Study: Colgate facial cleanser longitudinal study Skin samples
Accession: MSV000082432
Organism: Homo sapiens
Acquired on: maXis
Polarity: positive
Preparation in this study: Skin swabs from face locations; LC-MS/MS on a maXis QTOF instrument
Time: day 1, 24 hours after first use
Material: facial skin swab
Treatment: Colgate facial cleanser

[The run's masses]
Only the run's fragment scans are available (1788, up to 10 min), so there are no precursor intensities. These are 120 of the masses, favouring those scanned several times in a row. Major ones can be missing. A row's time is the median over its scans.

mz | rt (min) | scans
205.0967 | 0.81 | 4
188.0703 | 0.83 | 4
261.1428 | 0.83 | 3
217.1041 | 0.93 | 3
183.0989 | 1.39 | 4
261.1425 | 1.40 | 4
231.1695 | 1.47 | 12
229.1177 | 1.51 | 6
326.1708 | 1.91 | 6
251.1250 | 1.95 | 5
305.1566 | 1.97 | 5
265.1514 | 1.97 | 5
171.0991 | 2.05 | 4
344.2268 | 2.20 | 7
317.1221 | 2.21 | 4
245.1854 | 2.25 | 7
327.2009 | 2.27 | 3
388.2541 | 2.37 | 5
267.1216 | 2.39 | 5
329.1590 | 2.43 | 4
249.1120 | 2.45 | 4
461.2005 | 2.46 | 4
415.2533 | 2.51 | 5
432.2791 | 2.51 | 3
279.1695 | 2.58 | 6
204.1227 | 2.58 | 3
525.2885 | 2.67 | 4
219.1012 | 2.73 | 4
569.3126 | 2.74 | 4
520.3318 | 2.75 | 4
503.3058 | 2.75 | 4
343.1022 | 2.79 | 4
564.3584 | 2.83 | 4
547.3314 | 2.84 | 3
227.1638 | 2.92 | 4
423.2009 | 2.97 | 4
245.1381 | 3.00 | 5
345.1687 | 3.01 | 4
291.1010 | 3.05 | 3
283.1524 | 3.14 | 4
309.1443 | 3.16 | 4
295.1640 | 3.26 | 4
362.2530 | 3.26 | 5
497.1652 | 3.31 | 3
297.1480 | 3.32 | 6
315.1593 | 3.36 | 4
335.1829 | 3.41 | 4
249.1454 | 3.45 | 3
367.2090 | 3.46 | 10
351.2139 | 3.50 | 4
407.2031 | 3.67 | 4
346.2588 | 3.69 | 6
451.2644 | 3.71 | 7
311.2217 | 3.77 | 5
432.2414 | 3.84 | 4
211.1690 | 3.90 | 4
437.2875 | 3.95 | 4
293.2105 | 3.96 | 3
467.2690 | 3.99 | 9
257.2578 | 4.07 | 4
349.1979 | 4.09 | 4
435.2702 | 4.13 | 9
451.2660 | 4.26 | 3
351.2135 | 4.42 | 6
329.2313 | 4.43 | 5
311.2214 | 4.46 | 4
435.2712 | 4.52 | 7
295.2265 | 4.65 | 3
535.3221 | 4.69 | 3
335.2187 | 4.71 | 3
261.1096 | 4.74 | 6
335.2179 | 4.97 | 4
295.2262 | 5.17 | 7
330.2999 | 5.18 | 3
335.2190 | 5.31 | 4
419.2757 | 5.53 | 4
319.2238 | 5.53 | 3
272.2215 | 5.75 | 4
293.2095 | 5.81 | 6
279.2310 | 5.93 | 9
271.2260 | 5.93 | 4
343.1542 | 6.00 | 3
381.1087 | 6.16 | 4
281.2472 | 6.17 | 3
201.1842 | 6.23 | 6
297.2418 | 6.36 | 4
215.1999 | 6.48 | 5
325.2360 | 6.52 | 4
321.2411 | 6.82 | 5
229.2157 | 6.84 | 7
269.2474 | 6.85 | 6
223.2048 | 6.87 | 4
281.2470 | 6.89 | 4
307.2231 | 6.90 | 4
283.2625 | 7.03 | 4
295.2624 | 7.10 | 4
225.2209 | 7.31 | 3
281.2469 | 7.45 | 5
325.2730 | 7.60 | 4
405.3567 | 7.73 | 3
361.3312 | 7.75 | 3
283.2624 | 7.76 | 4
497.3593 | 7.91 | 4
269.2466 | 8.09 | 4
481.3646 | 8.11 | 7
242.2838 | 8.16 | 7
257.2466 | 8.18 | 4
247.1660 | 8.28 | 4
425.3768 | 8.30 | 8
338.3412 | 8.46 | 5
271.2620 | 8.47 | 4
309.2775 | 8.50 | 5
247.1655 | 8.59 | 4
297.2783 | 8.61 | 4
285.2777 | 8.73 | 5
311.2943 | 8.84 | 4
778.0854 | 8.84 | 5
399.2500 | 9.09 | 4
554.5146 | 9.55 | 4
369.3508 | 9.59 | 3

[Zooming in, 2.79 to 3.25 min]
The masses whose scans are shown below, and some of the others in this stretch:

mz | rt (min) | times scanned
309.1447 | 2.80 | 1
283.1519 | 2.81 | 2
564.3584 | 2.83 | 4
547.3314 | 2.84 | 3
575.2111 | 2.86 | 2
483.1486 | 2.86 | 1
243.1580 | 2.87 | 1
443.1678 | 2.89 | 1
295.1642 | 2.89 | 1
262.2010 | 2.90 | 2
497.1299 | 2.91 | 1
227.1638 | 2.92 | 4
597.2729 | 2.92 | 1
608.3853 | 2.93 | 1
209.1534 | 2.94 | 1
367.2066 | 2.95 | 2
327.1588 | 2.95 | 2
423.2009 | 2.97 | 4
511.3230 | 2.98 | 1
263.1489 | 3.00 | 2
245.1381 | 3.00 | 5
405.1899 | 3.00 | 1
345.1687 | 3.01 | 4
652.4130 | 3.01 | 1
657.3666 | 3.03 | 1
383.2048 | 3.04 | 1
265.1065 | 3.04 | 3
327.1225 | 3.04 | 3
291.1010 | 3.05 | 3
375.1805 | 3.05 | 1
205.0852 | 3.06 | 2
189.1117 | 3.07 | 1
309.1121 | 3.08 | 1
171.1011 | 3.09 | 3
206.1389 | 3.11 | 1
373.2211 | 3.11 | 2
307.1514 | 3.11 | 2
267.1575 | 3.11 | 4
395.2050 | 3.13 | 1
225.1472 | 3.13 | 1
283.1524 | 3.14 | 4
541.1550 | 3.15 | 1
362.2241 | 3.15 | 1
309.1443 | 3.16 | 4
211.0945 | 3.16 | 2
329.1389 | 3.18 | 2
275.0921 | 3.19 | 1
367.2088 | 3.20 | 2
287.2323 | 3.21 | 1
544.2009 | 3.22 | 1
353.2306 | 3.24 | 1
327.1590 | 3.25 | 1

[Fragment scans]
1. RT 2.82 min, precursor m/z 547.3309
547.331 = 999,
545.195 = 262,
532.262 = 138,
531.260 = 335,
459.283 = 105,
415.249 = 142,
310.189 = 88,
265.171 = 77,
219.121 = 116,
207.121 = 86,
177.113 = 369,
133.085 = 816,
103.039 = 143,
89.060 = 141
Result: Tentatively dodecaethylene glycol, OCCOCCOCCOCCOCCOCCOCCOCCOCCOCCOCCOCCO (C24H50O13, [M+H]+). Confidence 0.60. Likely class: Organooxygen compounds.
Candidates for C24H50O13 [M+H]+, with the chance of each:
dodecaethylene glycol, OCCOCCOCCOCCOCCOCCOCCOCCOCCOCCOCCOCCO, p=60%
OCCOCCOCCOCCOCCOCCCCOCCOCCOCCOCCOCCOO, p=12%
COC(COCCOCCOCCOCCOCCOCCOCCOCCOCCOCCO)OC, p=3%
none of these, p=25%
Peak formulas, by exact mass:
m/z 89.060 C4H9O2+
m/z 103.039 C4H7O3+
m/z 133.085 C6H13O3+
m/z 177.113 C8H17O4+
m/z 207.121 C9H19O5+
m/z 219.121 C10H19O5+
m/z 415.249 C18H39O10+ loss of C6H12O3
m/z 547.331 C24H51O13+ (precursor)

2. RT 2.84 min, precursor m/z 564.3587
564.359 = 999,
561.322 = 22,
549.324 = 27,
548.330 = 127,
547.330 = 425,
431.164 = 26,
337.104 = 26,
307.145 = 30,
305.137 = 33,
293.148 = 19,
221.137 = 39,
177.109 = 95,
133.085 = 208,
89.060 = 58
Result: Comes out with scan 1, and the two masses fit one molecule, C24H50O13, as [M+H]+ there and [M+NH4]+ here. So this ion is probably C24H54NO13+.
Peak formulas, by exact mass:
m/z 89.060 C4H9O2+
m/z 133.085 C6H13O3+
m/z 221.137 C10H21O5+
m/z 305.137 C17H21O5+
m/z 547.330 C24H51O13+ loss of NH3
m/z 548.330 C23H50NO13+ loss of CH4
m/z 564.359 C24H54NO13+ (precursor)

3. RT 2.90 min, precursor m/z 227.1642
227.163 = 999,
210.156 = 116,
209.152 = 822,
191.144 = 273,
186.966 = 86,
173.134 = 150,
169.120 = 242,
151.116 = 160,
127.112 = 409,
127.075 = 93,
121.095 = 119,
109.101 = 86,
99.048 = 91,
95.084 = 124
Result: Ion formula C13H23O3+; adduct and structure open. Confidence 0.98.
Peak formulas, by exact mass:
m/z 109.101 C8H13+ loss of C5H10O3
m/z 127.075 C7H11O2+ loss of C6H12O
m/z 127.112 C8H15O+ loss of C5H8O2
m/z 169.120 C10H17O2+ loss of C3H6O
m/z 191.144 C13H19O+ loss of 2 H2O
m/z 209.152 C13H21O2+ loss of H2O
m/z 227.163 C13H23O3+ (precursor)

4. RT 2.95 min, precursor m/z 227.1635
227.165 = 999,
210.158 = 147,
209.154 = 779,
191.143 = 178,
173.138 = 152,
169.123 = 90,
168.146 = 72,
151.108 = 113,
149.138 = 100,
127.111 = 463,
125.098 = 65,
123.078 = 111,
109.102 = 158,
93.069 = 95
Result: Ion C13H23O3+, likely [M+H]+ of C13H22O3; structure open. Confidence 0.92.
Peak formulas, by exact mass:
m/z 93.069 C7H9+ loss of C6H14O3
m/z 109.102 C8H13+ loss of C5H10O3
m/z 127.111 C8H15O+ loss of C5H8O2
m/z 169.123 C10H17O2+ loss of C3H6O
m/z 191.143 C13H19O+ loss of 2 H2O
m/z 209.154 C13H21O2+ loss of H2O
m/z 227.165 C13H23O3+ (precursor)

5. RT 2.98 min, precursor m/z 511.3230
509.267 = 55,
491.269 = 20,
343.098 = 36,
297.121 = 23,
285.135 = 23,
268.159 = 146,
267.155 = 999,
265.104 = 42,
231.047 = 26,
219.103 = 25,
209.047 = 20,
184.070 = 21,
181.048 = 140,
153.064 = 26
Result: Ion formula C26H48NaO8+; adduct and structure open. Confidence 0.98.
Peak formulas, by exact mass:
m/z 181.048 C9H9O4+
m/z 265.104 C12H18NaO5+
m/z 267.155 C13H24NaO4+

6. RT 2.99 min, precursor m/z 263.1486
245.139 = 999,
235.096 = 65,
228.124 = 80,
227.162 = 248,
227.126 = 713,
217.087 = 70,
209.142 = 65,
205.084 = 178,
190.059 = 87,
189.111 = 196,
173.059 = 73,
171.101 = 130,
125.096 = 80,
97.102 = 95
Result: Ion C12H23O6+, likely [M+H]+ of C12H22O6; structure open. Confidence 0.95. Likely class: Hydroxy acids and derivatives.
Peak formulas, by exact mass:
m/z 97.102 C7H13+ loss of C5H10O6
m/z 125.096 C8H13O+ loss of C4H10O5
m/z 171.101 C9H15O3+ loss of C3H8O3
m/z 189.111 C9H17O4+ loss of C3H6O2
m/z 227.126 C12H19O4+ loss of 2 H2O
m/z 245.139 C12H21O5+ loss of H2O

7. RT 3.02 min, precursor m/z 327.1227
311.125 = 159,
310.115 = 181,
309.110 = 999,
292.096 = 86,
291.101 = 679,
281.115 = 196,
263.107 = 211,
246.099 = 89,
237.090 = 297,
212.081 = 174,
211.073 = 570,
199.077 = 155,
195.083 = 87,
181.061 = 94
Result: Ion C19H19O5+, likely [M+H]+ of C19H18O5; structure open. Confidence 0.77.
Peak formulas, by exact mass:
m/z 237.090 C16H13O2+ loss of C3H6O3
m/z 263.107 C18H15O2+ loss of CH2O2 + H2O
m/z 281.115 C18H17O3+ loss of CH2O2
m/z 291.101 C19H15O3+ loss of 2 H2O
m/z 309.110 C19H17O4+ loss of H2O

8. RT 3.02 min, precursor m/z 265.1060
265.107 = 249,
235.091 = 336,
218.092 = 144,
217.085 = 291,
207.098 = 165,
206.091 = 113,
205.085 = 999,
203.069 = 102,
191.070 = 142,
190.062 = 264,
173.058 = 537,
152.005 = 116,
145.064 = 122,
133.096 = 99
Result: Ion formula C14H17O5+; adduct and structure open. Confidence 0.99.
Peak formulas, by exact mass:
m/z 145.064 C10H9O+ loss of C4H8O4
m/z 173.058 C11H9O2+ loss of C3H8O3
m/z 191.070 C11H11O3+ loss of C3H6O2
m/z 203.069 C12H11O3+ loss of C2H6O2
m/z 205.085 C12H13O3+ loss of C2H4O2
m/z 217.085 C13H13O3+ loss of CH4O2
m/z 265.107 C14H17O5+ (precursor)

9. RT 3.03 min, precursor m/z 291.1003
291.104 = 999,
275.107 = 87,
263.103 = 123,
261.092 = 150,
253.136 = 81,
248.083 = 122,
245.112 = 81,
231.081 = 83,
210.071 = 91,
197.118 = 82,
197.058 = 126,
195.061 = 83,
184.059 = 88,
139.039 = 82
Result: Neutral losses: CO to 263.103, C2H4O2 to 231.081.

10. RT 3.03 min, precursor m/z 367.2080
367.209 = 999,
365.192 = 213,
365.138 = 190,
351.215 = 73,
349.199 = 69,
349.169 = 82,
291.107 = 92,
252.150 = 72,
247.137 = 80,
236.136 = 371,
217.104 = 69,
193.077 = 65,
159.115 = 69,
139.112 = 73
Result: Ion formula probably C18H32NaO6+. This scan alone may not settle the call.

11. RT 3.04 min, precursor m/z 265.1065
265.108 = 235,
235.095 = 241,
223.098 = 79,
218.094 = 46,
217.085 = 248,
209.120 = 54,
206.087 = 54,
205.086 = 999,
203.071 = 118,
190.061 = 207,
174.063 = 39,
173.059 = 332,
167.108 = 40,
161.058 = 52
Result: Ion formula C14H17O5+; adduct and structure open. Confidence 1.00.
Peak formulas, by exact mass:
m/z 161.058 C10H9O2+ loss of C4H8O3
m/z 173.059 C11H9O2+ loss of C3H8O3
m/z 203.071 C12H11O3+ loss of C2H6O2
m/z 205.086 C12H13O3+ loss of C2H4O2
m/z 217.085 C13H13O3+ loss of CH4O2
m/z 223.098 C12H15O4+ loss of C2H2O
m/z 235.095 C13H15O4+ loss of CH2O
m/z 265.108 C14H17O5+ (precursor)

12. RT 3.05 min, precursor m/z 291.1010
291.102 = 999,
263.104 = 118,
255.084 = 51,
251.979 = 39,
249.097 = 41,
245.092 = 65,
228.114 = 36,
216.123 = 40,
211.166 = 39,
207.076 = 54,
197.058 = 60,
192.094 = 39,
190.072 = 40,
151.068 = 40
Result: Ion formula probably C19H15O3+.

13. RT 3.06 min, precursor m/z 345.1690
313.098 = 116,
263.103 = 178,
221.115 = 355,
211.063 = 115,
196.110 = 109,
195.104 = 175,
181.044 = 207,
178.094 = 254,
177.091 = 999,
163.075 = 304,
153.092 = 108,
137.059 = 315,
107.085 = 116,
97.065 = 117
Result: Ion C20H25O5+, likely [M+H]+ of C20H24O5; structure open. Confidence 0.73.
Peak formulas, by exact mass:
m/z 97.065 C6H9O+
m/z 107.085 C8H11+
m/z 137.059 C8H9O2+
m/z 153.092 C9H13O2+ loss of C11H12O3
m/z 163.075 C10H11O2+ loss of C10H14O3
m/z 177.091 C11H13O2+ loss of C9H12O3
m/z 221.115 C13H17O3+ loss of C7H8O2

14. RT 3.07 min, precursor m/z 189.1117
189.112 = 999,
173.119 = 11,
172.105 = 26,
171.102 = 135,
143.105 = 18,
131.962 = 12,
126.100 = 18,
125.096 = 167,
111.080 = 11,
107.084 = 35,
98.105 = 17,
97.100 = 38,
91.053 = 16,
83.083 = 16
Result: Tentatively Azelaic acid, O=C(O)CCCCCCCC(=O)O (C9H16O4, [M+H]+). Confidence 0.69. Likely class: Fatty Acyls.
Candidates for C9H16O4 [M+H]+, with the chance of each:
Azelaic acid, O=C(O)CCCCCCCC(=O)O, p=69%
none of these, p=31%
Peak formulas, by exact mass:
m/z 91.053 C7H7+
m/z 97.100 C7H13+ loss of C2H4O4
m/z 107.084 C8H11+
m/z 111.080 C7H11O+ loss of C2H6O3
m/z 125.096 C8H13O+ loss of CH2O2 + H2O
m/z 171.102 C9H15O3+ loss of H2O
m/z 189.112 C9H17O4+ (precursor)

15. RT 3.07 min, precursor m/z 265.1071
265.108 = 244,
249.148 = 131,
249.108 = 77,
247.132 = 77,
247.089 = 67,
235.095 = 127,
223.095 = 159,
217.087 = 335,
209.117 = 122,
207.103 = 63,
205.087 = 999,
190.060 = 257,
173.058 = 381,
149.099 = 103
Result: Ion formula C14H17O5+; adduct and structure open. This scan alone may not settle the call. Confidence 0.98.
Peak formulas, by exact mass:
m/z 173.058 C11H9O2+ loss of C3H8O3
m/z 205.087 C12H13O3+ loss of C2H4O2
m/z 209.117 C12H17O3+ loss of C2O2
m/z 223.095 C12H15O4+ loss of C2H2O
m/z 235.095 C13H15O4+ loss of CH2O
m/z 265.108 C14H17O5+ (precursor)

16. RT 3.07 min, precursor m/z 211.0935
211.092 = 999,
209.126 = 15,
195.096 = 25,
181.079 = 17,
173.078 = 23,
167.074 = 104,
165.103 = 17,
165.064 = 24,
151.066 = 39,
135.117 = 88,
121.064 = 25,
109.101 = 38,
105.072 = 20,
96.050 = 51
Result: Ion formula C9H16NaO4+; adduct and structure open. This scan alone may not settle the call.

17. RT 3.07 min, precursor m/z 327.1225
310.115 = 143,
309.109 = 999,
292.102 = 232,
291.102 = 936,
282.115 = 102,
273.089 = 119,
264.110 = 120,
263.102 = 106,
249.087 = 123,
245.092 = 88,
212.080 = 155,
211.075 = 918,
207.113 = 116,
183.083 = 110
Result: Ion formula C19H19O5+; adduct and structure open. This scan alone may not settle the call. Confidence 0.97.
Peak formulas, by exact mass:
m/z 211.075 C14H11O2+ loss of C5H8O3
m/z 273.089 C19H13O2+ loss of 3 H2O
m/z 291.102 C19H15O3+ loss of 2 H2O
m/z 309.109 C19H17O4+ loss of H2O

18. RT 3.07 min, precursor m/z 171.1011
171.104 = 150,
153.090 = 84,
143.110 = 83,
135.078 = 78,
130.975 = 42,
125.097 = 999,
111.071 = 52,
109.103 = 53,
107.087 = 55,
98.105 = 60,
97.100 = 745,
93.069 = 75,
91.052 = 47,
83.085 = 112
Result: Elutes with scan 14, and together they fit one molecule, C9H16O4, as [M+H]+ there and [M+H-H2O]+ here. The ion is then C9H15O3+.
Peak formulas, by exact mass:
m/z 83.085 C6H11+ loss of C3H4O3
m/z 93.069 C7H9+ loss of C2H6O3
m/z 97.100 C7H13+ loss of C2H2O3
m/z 125.097 C8H13O+ loss of CH2O2
m/z 153.090 C9H13O2+ loss of H2O

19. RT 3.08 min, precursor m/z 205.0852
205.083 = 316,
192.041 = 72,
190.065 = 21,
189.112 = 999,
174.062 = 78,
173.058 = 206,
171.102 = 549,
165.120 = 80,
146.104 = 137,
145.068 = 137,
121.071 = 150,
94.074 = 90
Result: Ion formula C12H13O3+; adduct and structure open. This scan alone may not settle the call. Some main peaks are unassigned, so the spectrum may be mixed.

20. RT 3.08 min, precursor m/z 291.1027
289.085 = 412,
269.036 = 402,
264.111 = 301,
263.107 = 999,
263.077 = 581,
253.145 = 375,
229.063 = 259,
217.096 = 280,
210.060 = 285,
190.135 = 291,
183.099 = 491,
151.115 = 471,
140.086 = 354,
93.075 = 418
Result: Neutral losses: CO to 263.107.

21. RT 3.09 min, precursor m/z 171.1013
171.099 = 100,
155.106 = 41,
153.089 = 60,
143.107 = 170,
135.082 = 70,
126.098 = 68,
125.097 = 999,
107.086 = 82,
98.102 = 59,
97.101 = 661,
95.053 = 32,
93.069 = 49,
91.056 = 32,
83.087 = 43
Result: Appears at about the same time as scan 14, and together they fit one molecule, C9H16O4, as [M+H]+ there and [M+H-H2O]+ here. The ion is then C9H15O3+.
Peak formulas, by exact mass:
m/z 83.087 C6H11+ loss of C3H4O3
m/z 93.069 C7H9+ loss of C2H6O3
m/z 97.101 C7H13+ loss of C2H2O3
m/z 107.086 C8H11+ loss of CH2O2 + H2O
m/z 125.097 C8H13O+ loss of CH2O2
m/z 143.107 C8H15O2+ loss of CO
m/z 171.099 C9H15O3+ (precursor)

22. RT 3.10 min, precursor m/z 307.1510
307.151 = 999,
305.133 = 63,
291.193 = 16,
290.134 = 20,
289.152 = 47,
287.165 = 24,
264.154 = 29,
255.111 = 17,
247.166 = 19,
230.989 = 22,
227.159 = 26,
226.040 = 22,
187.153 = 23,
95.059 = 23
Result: Ion formula probably C15H24NaO5+. This scan alone may not settle the call.

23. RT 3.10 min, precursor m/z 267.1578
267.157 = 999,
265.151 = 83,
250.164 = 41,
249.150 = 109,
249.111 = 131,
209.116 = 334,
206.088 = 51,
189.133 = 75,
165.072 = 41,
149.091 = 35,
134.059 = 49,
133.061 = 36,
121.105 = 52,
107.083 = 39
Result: Ion formula probably C15H23O4+.

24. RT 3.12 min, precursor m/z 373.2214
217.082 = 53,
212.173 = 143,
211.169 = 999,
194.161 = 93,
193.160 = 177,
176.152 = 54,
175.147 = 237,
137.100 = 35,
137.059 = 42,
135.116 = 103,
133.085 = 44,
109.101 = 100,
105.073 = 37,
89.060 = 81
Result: Tentatively CC1=C(CCC(C)OC2OC(CO)C(O)C(O)C2O)C(C)(C)CC(=O)C1 or a related isomer (C19H32O7, [M+H]+). Confidence 0.53. Likely class: Fatty Acyls.
Peak formulas, by exact mass:
m/z 89.060 C4H9O2+
m/z 109.101 C8H13+
m/z 133.085 C6H13O3+
m/z 135.116 C10H15+
m/z 137.059 C8H9O2+
m/z 175.147 C13H19+ loss of C6H14O7
m/z 193.160 C13H21O+ loss of C6H12O6
m/z 211.169 C13H23O2+ loss of C6H10O5

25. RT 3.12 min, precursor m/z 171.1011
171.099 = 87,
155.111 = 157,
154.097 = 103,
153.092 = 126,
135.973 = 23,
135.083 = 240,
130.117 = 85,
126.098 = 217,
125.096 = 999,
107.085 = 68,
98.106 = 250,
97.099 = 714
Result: Appears at about the same time as scan 14, and the two masses fit one molecule, C9H16O4, as [M+H]+ there and [M+H-H2O]+ here. So this ion is probably C9H15O3+.

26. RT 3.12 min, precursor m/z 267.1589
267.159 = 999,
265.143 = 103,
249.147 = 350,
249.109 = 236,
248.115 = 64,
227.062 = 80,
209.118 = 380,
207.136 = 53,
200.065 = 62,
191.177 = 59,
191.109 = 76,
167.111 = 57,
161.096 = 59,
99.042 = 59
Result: Ion C15H23O4+, likely [M+H]+ of C15H22O4; structure open.

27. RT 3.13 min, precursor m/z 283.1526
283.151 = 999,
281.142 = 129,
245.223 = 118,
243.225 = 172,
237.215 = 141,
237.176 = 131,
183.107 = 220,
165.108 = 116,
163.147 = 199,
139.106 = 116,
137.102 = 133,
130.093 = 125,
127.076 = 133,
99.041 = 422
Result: Ion formula probably C15H23O5+. This scan alone may not settle the call. Some main peaks are unassigned, so the spectrum may be mixed.

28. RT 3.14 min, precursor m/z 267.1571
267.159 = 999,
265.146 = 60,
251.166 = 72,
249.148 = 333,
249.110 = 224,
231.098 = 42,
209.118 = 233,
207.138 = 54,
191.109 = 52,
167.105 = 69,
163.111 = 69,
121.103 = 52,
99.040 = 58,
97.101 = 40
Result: Ion formula probably C15H23O4+.

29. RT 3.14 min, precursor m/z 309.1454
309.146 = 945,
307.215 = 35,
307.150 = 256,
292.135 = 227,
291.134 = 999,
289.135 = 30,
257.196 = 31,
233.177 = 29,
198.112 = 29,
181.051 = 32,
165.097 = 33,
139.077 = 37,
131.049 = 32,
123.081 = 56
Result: Ion C15H21N2O5+, likely [M+H]+ of C15H20N2O5; structure open. Confidence 0.79.
Peak formulas, by exact mass:
m/z 123.081 C8H11O+ loss of C7H10N2O4
m/z 291.134 C15H19N2O4+ loss of H2O
m/z 309.146 C15H21N2O5+ (precursor)

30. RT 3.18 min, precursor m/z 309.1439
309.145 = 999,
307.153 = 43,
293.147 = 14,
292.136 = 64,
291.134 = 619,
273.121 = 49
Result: Ion C15H21N2O5+, likely [M+H]+ of C15H20N2O5; structure open. Confidence 0.83.
Peak formulas, by exact mass:
m/z 273.121 C15H17N2O3+ loss of 2 H2O
m/z 291.134 C15H19N2O4+ loss of H2O
m/z 309.145 C15H21N2O5+ (precursor)

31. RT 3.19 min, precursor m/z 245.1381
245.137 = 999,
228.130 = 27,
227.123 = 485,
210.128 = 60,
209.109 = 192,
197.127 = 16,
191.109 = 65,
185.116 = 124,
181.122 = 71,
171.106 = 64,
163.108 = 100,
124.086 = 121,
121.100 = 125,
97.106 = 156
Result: Ion C12H21O5+, likely [M+H]+ of C12H20O5; structure open.

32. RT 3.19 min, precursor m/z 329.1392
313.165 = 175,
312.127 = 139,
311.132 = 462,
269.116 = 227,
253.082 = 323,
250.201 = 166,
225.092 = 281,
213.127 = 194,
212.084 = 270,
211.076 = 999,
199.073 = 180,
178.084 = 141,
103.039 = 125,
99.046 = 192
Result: Ion formula probably C19H21O5+.

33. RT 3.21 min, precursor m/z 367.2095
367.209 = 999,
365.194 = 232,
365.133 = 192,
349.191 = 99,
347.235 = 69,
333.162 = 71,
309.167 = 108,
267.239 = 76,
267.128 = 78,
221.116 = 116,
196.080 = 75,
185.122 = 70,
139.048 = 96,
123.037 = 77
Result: Ion formula probably C18H32NaO6+. This scan alone may not settle the call.

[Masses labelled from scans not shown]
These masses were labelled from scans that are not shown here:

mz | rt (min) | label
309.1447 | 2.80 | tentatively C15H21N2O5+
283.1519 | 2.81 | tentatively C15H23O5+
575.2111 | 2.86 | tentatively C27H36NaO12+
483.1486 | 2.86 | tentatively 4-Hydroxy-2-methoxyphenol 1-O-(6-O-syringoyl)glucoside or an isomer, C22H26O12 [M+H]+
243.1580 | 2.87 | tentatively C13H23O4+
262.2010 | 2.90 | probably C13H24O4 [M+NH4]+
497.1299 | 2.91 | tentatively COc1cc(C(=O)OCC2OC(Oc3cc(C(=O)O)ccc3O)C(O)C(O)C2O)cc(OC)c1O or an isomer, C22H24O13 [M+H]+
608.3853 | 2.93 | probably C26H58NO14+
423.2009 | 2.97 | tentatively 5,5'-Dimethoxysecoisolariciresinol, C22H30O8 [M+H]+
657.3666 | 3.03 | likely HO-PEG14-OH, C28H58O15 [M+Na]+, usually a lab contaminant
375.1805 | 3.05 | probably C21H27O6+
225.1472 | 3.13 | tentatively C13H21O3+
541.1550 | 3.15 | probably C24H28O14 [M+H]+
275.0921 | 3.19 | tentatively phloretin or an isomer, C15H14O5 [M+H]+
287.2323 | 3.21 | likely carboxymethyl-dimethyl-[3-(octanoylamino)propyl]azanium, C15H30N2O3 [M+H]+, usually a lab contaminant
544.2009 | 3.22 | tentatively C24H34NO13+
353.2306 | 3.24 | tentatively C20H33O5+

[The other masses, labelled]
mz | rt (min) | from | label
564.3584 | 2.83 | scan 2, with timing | probably [M+NH4]+ of the molecule that gives 547.3314 (tentatively dodecaethylene glycol), usually a lab contaminant
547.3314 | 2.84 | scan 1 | tentatively dodecaethylene glycol, C24H50O13 [M+H]+, usually a lab contaminant
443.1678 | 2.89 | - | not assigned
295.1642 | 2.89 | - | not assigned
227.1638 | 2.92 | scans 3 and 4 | probably C13H22O3 [M+H]+
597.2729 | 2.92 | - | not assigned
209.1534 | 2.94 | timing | probably [M+H-H2O]+ of the molecule that gives 227.1638 (C13H22O3)
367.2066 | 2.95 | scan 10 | tentatively C18H32NaO6+
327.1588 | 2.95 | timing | probably [M+H-H2O]+ of the molecule that gives 345.1687 (C20H24O5)
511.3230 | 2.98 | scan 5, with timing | probably [2M+Na]+ of the molecule that gives 262.2010 (C13H24O4)
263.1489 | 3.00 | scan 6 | probably C12H22O6 [M+H]+
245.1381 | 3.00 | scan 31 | probably C12H20O5 [M+H]+
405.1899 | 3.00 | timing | probably [M+H-H2O]+ of the molecule that gives 423.2009 (tentatively 5,5'-Dimethoxysecoisolariciresinol)
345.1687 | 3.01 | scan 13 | probably C20H24O5 [M+H]+
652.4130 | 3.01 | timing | probably [M+NH4]+ of the molecule that gives 657.3666 (likely HO-PEG14-OH), usually a lab contaminant
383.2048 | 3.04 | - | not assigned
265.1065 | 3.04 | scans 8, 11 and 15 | C14H17O5+
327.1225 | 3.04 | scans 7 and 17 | probably C19H18O5 [M+H]+
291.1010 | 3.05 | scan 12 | tentatively C19H15O3+
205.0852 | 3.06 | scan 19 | probably C12H13O3+ (the spectrum may be mixed)
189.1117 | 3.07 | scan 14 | tentatively Azelaic acid, C9H16O4 [M+H]+
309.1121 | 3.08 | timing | probably [M+H-H2O]+ of the molecule that gives 327.1225 (C19H18O5)
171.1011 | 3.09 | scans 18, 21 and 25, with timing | probably [M+H-H2O]+ of the molecule that gives 189.1117 (tentatively Azelaic acid)
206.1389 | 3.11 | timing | probably [M+NH4]+ of the molecule that gives 189.1117 (tentatively Azelaic acid)
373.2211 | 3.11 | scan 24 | tentatively CC1=C(CCC(C)OC2OC(CO)C(O)C(O)C2O)C(C)(C)CC(=O)C1 or an isomer, C19H32O7 [M+H]+
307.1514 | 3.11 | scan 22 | tentatively C15H24NaO5+
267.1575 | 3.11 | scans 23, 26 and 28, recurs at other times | probably C15H22O4 [M+H]+ (perhaps background, or a peak's tail)
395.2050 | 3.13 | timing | probably [M+Na]+ of the molecule that gives 373.2211 (C19H32O7)
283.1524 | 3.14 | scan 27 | tentatively C15H23O5+ (the spectrum may be mixed)
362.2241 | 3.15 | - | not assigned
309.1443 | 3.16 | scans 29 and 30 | probably C15H20N2O5 [M+H]+
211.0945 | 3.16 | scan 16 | probably C9H16NaO4+
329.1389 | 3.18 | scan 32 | tentatively C19H21O5+
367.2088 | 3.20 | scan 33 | tentatively C18H32NaO6+
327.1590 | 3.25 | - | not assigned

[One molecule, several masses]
- At 2.84 min, 2 masses probably come from one molecule, tentatively dodecaethylene glycol (C24H50O13), usually a lab contaminant: 547.3314 [M+H]+ and 564.3584 [M+NH4]+.
- At 2.90 min, 2 masses probably come from one molecule, C13H24O4: 262.2010 [M+NH4]+ and 511.3230 [2M+Na]+.
- At 2.92 min, 2 masses probably come from one molecule, C13H22O3: 227.1638 [M+H]+ and 209.1534 [M+H-H2O]+.
- At 2.97 min, 2 masses probably come from one molecule, tentatively 5,5'-Dimethoxysecoisolariciresinol (C22H30O8): 423.2009 [M+H]+ and 405.1899 [M+H-H2O]+.
- At 3.01 min, 2 masses probably come from one molecule, C20H24O5: 345.1687 [M+H]+ and 327.1588 [M+H-H2O]+.
- At 3.03 min, 2 masses probably come from one molecule, likely HO-PEG14-OH (C28H58O15), usually a lab contaminant: 657.3666 [M+Na]+ and 652.4130 [M+NH4]+.
- At 3.04 min, 2 masses probably come from one molecule, C19H18O5: 327.1225 [M+H]+ and 309.1121 [M+H-H2O]+.
- At 3.07 min, 3 masses probably come from one molecule, tentatively Azelaic acid (C9H16O4): 189.1117 [M+H]+, 206.1389 [M+NH4]+ and 171.1011 [M+H-H2O]+.
- At 3.11 min, 2 masses probably come from one molecule, tentatively CC1=C(CCC(C)OC2OC(CO)C(O)C(O)C2O)C(C)(C)CC(=O)C1 or an isomer (C19H32O7): 373.2211 [M+H]+ and 395.2050 [M+Na]+.